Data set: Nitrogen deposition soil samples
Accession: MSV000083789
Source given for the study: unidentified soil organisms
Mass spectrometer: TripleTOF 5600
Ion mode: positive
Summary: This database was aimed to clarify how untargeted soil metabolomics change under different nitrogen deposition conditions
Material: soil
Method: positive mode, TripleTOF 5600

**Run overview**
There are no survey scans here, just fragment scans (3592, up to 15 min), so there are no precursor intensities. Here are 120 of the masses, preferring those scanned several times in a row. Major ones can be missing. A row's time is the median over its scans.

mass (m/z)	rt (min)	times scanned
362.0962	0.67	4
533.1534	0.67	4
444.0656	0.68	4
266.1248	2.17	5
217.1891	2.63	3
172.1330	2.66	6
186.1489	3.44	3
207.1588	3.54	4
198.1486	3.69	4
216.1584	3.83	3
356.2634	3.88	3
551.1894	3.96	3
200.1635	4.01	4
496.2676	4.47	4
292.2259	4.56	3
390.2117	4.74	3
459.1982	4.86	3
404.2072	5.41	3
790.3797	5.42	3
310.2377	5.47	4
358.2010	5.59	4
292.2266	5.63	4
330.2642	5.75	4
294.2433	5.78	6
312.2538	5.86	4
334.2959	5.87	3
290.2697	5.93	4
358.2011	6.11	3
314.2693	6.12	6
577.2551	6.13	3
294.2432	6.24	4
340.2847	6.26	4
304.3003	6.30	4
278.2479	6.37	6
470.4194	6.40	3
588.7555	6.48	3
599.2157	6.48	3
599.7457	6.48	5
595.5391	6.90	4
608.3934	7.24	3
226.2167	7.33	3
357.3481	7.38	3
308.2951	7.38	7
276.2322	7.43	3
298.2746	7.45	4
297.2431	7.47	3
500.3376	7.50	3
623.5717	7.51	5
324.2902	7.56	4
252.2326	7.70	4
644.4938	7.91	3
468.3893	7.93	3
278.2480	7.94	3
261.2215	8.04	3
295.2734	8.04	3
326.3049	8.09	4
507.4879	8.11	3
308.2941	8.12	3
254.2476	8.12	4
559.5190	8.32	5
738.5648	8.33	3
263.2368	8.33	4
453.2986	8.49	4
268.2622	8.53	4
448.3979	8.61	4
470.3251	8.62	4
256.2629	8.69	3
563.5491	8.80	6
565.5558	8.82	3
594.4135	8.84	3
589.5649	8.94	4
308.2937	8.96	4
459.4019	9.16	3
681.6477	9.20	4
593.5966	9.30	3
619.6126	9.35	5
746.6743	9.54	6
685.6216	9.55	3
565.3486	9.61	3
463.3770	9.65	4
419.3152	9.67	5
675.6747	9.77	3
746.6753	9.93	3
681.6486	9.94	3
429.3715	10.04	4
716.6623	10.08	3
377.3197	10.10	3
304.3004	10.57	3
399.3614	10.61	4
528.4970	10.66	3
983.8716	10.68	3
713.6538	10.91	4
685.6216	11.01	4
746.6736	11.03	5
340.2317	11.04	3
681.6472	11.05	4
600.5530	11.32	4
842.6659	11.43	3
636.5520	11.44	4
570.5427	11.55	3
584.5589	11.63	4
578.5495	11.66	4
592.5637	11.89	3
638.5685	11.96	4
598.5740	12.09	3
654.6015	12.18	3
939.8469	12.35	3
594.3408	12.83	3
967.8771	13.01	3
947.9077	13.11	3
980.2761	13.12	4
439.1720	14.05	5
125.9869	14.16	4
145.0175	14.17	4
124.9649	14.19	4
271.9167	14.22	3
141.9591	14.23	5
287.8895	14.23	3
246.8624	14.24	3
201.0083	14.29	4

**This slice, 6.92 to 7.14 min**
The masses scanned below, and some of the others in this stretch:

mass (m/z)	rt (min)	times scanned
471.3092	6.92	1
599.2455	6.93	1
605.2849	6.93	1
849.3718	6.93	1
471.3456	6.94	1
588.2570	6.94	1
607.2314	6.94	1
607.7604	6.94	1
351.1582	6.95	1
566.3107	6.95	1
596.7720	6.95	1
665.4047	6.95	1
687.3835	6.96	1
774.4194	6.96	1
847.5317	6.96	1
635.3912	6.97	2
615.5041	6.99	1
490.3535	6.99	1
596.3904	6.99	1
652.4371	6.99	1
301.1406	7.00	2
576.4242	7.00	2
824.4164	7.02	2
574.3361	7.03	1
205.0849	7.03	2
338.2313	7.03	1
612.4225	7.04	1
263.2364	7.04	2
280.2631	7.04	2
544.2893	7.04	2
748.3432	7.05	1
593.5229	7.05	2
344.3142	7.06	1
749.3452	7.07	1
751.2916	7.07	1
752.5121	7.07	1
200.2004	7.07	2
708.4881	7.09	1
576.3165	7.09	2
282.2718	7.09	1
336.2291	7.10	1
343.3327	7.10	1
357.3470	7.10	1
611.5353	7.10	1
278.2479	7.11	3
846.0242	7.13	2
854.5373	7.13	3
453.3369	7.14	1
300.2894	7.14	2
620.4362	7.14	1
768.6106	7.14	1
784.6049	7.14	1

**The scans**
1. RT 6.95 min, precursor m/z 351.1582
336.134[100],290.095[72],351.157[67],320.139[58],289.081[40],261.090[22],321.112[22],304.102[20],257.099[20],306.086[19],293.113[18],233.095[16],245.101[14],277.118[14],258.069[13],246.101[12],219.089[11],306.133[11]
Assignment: Best ion formula, uncertain: C22H23O4+.
Ranked candidates for C22H22O4 [M+H]+: 5,6,11,12-tetramethoxy-1,4-dihydrotetracene, COc1c2c(c(OC)c3c(OC)c4ccccc4c(OC)c13)CC=CC2 (7%); Floricolin S, COc1ccc(-c2c(OC)cc(-c3ccccc3)c(OC)c2OC)cc1 (5%); 1-[2-(2,4-dimethoxyphenyl)phenyl]-2,4-dimethoxybenzene, COc1ccc(-c2ccccc2-c2ccc(OC)cc2OC)c(OC)c1 (4%); 1,4-dimethoxy-2,5-bis(4-methoxyphenyl)benzene, COc1ccc(-c2cc(OC)c(-c3ccc(OC)cc3)cc2OC)cc1 (3%); not listed (81%)

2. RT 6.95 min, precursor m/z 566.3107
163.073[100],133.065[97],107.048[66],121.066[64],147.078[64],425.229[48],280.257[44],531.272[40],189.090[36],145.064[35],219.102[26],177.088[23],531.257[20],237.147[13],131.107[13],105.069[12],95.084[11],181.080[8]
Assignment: Neutral losses: H2O + NH3 to 531.272. Small ions: 121.066 C8H9O+. No formula scored well. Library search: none.

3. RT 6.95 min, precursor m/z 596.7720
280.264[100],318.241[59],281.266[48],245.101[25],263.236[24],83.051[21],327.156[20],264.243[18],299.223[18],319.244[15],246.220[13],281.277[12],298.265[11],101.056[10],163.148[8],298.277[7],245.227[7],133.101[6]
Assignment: Small ions: 83.051 C5H7O+. No formula scored well. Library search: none.

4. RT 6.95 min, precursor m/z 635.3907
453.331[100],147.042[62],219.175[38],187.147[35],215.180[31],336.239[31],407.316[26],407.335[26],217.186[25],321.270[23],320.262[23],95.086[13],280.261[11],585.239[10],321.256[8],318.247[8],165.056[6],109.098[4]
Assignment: Composition C39H55O7+; not identified further. This scan alone may not settle the call.

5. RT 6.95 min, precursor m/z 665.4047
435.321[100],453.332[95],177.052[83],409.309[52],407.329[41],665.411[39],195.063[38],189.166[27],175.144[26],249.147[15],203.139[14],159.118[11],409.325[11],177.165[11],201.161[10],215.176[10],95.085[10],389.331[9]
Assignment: Best ion formula, uncertain: C40H57O8+. This scan alone may not settle the call. Some main peaks are unassigned, so the spectrum may be mixed.

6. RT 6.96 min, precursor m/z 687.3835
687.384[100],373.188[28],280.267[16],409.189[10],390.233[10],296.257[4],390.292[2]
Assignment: Ion C40H56NaO8+, likely [M+Na]+ of C40H56O8; structure open. Another ion of the same compound would help confirm this.

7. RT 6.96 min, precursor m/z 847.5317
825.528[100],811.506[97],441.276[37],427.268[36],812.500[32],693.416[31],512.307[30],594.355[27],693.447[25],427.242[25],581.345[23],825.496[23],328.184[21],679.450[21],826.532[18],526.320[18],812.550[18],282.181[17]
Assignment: Neutral losses: H2O + NH3 to 812.500, 2 H2O to 811.506. No formula scored well. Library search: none.

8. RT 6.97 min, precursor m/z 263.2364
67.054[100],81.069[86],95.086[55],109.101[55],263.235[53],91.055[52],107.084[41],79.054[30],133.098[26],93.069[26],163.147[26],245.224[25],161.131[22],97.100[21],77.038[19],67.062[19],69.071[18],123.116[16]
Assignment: Fragment formulas: 109.101 C8H13+, 95.086 C7H11+, 81.069 C6H9+, 67.054 C5H7+. Composition C18H31O+; not identified further.

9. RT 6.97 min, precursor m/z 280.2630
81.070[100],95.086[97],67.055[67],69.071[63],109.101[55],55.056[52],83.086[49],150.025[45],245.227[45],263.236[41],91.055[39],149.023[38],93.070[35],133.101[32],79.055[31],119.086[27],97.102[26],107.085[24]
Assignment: Neutral losses: NH3 to 263.236, H2O + NH3 to 245.227. Composition C18H34NO+; not identified further.

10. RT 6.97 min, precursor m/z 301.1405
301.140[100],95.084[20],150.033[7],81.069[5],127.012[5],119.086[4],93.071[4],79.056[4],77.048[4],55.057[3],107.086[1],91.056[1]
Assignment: Best ion formula, uncertain: C16H22NaO4+. This scan alone may not settle the call.

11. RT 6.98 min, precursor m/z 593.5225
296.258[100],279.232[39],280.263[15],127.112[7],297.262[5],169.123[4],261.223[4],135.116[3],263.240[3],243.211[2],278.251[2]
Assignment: Formula candidates: C36H69N2O4+, score 0.18. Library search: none.

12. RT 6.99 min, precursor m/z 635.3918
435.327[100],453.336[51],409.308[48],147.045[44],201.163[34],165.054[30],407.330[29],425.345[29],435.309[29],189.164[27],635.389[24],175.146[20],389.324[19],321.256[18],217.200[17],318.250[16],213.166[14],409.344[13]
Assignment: Assigned product ions: 453.336 C30H45O3+, 435.327 C30H43O2+, 409.308 C28H41O2+, 147.045 C9H7O2+. Ion C39H55O7+, likely [M+H]+ of C39H54O7; structure open. Class: Prenol lipids.

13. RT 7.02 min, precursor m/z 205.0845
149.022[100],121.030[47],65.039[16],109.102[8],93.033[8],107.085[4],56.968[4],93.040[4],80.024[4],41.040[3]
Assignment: Neutral losses: C4H8 to 149.022. Composition C12H13O3+; not identified further.

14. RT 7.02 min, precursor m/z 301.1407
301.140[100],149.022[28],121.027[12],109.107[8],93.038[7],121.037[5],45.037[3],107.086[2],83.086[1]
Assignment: [M+Na]+ of C16H22O4; a weak lead is Dibutyl phthalate, CCCCOC(=O)c1ccccc1C(=O)OCCCC or something close to it.

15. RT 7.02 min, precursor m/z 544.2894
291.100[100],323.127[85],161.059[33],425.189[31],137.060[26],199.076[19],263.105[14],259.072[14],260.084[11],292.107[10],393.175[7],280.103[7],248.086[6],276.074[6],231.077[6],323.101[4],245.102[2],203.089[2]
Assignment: Assigned ions: 323.127 C20H19O4+, 291.100 C19H15O3+, 263.105 C18H15O2+, 199.076 C13H11O2+, 161.059 C10H9O2+, 137.060 C8H9O2+. Ion C30H42NO8+, likely [M+NH4]+ of C30H38O8; structure open. Class: 2-arylbenzofuran flavonoids.
Ranked candidates for C30H38O8 [M+NH4]+: COc1cc(C2Oc3c(OC)cc(C=CCOC(=O)CC(C)C)cc3C2COC(=O)CC(C)C)ccc1O (49%); not listed (51%)

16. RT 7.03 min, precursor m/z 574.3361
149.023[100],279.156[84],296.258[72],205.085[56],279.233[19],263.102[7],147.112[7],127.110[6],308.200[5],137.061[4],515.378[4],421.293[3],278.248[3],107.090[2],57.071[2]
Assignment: Ion C32H48NO8+, likely [2M+NH4]+ of C16H22O4; structure open. Another ion of the same compound would help confirm this.

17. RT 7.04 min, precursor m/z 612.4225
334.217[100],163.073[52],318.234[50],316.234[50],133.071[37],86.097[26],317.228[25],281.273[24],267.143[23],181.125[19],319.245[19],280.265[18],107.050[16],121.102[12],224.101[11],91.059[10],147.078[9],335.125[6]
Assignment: Small ions: 121.102 C9H13+, 86.097 C5H12N+. Possible markers: 86.097 (leucine or isoleucine immonium). No formula scored well. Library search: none.

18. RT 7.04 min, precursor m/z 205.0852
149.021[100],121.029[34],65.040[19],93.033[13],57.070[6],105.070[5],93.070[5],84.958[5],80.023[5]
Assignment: Fragment formulas: 121.029 C7H5O2+, 93.033 C6H5O+, 65.040 C5H5+, 57.070 C4H9+. Composition C12H13O3+; not identified further. Some main peaks are unassigned, so the spectrum may be mixed.

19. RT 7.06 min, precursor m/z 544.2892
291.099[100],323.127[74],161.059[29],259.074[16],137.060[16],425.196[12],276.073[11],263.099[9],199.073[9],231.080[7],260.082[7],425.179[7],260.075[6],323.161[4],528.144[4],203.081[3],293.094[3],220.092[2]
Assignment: Assigned product ions: 323.127 C20H19O4+, 291.099 C19H15O3+. Ion C30H42NO8+, likely [M+NH4]+ of C30H38O8; structure open.
Ranked candidates for C30H38O8 [M+NH4]+: COc1cc(C2Oc3c(OC)cc(C=CCOC(=O)CC(C)C)cc3C2COC(=O)CC(C)C)ccc1O (49%); not listed (51%)

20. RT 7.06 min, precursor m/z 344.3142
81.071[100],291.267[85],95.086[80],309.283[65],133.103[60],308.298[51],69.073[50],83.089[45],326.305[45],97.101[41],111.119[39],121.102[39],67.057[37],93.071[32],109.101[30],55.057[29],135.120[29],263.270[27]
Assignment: Neutral losses: H2O to 326.305. Peaks explained: 308.298 C20H38NO+, 291.267 C20H35O+, 95.086 C7H11+, 81.071 C6H9+. Best ion formula, uncertain: C20H42NO3+. Some main peaks are unassigned, so the spectrum may be mixed.

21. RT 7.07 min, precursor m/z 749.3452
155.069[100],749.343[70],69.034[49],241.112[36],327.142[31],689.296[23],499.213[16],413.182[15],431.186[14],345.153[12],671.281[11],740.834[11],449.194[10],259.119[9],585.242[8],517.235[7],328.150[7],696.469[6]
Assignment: No formula scored well. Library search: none.

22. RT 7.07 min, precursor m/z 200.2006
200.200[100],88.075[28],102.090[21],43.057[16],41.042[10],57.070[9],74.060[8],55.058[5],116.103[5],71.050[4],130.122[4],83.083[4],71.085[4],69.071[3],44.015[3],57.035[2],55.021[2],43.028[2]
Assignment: Composition C12H26NO+; not identified further. This scan alone may not settle the call.

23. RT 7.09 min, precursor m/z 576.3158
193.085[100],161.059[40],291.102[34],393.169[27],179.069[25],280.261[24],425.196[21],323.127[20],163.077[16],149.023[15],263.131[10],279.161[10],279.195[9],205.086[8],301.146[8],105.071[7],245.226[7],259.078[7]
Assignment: Ion C31H46NO9+, likely [M+NH4]+ of C31H42O9; structure open.
Ranked candidates for C31H42O9 [M+NH4]+: COc1cc(C(OC)C(COC(=O)CC(C)C)Oc2ccc(C=CCOC(=O)CC(C)C)cc2OC)ccc1O (13%); not listed (87%)

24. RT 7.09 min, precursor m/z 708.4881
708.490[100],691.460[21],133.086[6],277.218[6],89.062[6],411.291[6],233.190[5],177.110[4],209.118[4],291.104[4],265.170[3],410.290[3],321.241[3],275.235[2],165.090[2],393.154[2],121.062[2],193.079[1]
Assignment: Neutral losses: NH3 to 691.460. Peaks explained: 691.460 C36H67O12+, 133.086 C6H13O3+. Best ion formula, uncertain: C36H70NO12+.
Ranked candidates for C36H66O12 [M+NH4]+: CCCCCCCCc1ccc(OCCOCCOCCOCCOCCOCCOCCOCCOCCOCCOCCO)cc1 (35%); not listed (65%)

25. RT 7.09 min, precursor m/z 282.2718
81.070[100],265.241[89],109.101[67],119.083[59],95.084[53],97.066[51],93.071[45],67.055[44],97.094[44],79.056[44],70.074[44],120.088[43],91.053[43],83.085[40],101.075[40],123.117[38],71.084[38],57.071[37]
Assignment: Small ions: 81.070 C6H9+, 79.056 C6H7+, 71.084 C5H11+, 67.055 C5H7+, 57.071 C4H9+. No formula scored well. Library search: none.

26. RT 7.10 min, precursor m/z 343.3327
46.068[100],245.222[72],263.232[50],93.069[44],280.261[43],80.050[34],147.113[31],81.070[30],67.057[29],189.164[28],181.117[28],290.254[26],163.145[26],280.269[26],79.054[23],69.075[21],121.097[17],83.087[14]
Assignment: Small ions: 81.070 C6H9+, 80.050 C5H6N+, 79.054 C6H7+. No formula scored well. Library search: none.

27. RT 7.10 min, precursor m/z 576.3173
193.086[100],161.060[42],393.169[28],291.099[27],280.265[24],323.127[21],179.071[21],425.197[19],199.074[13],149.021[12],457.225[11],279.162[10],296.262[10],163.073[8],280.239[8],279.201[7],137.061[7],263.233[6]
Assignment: Assigned product ions: 291.099 C19H15O3+, 280.265 C18H34NO+, 193.086 C11H13O3+, 161.060 C10H9O2+. Composition C31H46NO9+; not identified further.

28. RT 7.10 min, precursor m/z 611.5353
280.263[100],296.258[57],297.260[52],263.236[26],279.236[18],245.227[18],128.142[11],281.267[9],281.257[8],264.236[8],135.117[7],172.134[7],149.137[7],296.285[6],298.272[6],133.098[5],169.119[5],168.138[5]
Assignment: Small ions: 135.117 C10H15+, 128.142 C8H18N+. No formula scored well. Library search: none.

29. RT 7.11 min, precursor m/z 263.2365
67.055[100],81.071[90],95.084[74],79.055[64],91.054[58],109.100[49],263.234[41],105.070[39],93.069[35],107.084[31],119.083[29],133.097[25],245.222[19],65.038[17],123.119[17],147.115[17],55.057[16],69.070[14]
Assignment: Assigned product ions: 95.084 C7H11+, 81.071 C6H9+, 67.055 C5H7+. Composition C18H31O+; not identified further.

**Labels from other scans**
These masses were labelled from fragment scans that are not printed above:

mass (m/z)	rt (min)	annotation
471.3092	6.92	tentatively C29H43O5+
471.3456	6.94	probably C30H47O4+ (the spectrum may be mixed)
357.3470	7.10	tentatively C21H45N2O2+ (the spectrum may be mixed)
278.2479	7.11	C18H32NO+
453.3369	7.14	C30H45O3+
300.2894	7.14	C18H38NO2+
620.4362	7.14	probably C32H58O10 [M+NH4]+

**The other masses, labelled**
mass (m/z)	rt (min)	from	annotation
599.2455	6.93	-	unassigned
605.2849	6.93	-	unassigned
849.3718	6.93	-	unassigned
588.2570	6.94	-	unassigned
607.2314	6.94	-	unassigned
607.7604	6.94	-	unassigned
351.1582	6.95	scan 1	tentatively C22H23O4+
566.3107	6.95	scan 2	unassigned
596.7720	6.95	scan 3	unassigned
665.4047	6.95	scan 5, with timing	probably [M+H]+ of the molecule that gives 687.3835 (C40H56O8)
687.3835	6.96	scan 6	probably C40H56O8 [M+Na]+
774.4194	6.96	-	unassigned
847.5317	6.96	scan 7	unassigned
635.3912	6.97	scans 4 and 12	probably C39H54O7 [M+H]+
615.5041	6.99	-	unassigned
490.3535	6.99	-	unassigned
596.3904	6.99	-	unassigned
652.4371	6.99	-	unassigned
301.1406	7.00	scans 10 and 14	tentatively Dibutyl phthalate or an isomer, C16H22O4 [M+Na]+, usually a lab contaminant
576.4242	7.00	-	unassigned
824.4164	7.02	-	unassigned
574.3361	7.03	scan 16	probably C16H22O4 [2M+NH4]+
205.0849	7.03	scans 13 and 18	probably C12H13O3+
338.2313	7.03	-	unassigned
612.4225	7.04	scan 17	unassigned
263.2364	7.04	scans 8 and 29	C18H31O+
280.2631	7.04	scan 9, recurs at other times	C18H34NO+ (perhaps background, or a peak's tail)
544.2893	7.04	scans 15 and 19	probably C30H38O8 [M+NH4]+
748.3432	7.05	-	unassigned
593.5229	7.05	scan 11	unassigned
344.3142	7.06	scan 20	tentatively C20H42NO3+ (the spectrum may be mixed)
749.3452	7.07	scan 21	unassigned
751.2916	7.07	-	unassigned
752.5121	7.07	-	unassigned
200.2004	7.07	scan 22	probably C12H26NO+
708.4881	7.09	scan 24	tentatively C36H70NO12+
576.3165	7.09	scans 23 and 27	probably C31H42O9 [M+NH4]+
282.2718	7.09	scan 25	unassigned
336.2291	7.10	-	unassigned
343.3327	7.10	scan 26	unassigned
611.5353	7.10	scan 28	unassigned
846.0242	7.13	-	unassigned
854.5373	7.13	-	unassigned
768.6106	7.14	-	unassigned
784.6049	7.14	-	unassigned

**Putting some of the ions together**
- At 6.96 min, 2 masses probably come from one molecule, C40H56O8: 687.3835 [M+Na]+ and 665.4047 [M+H]+.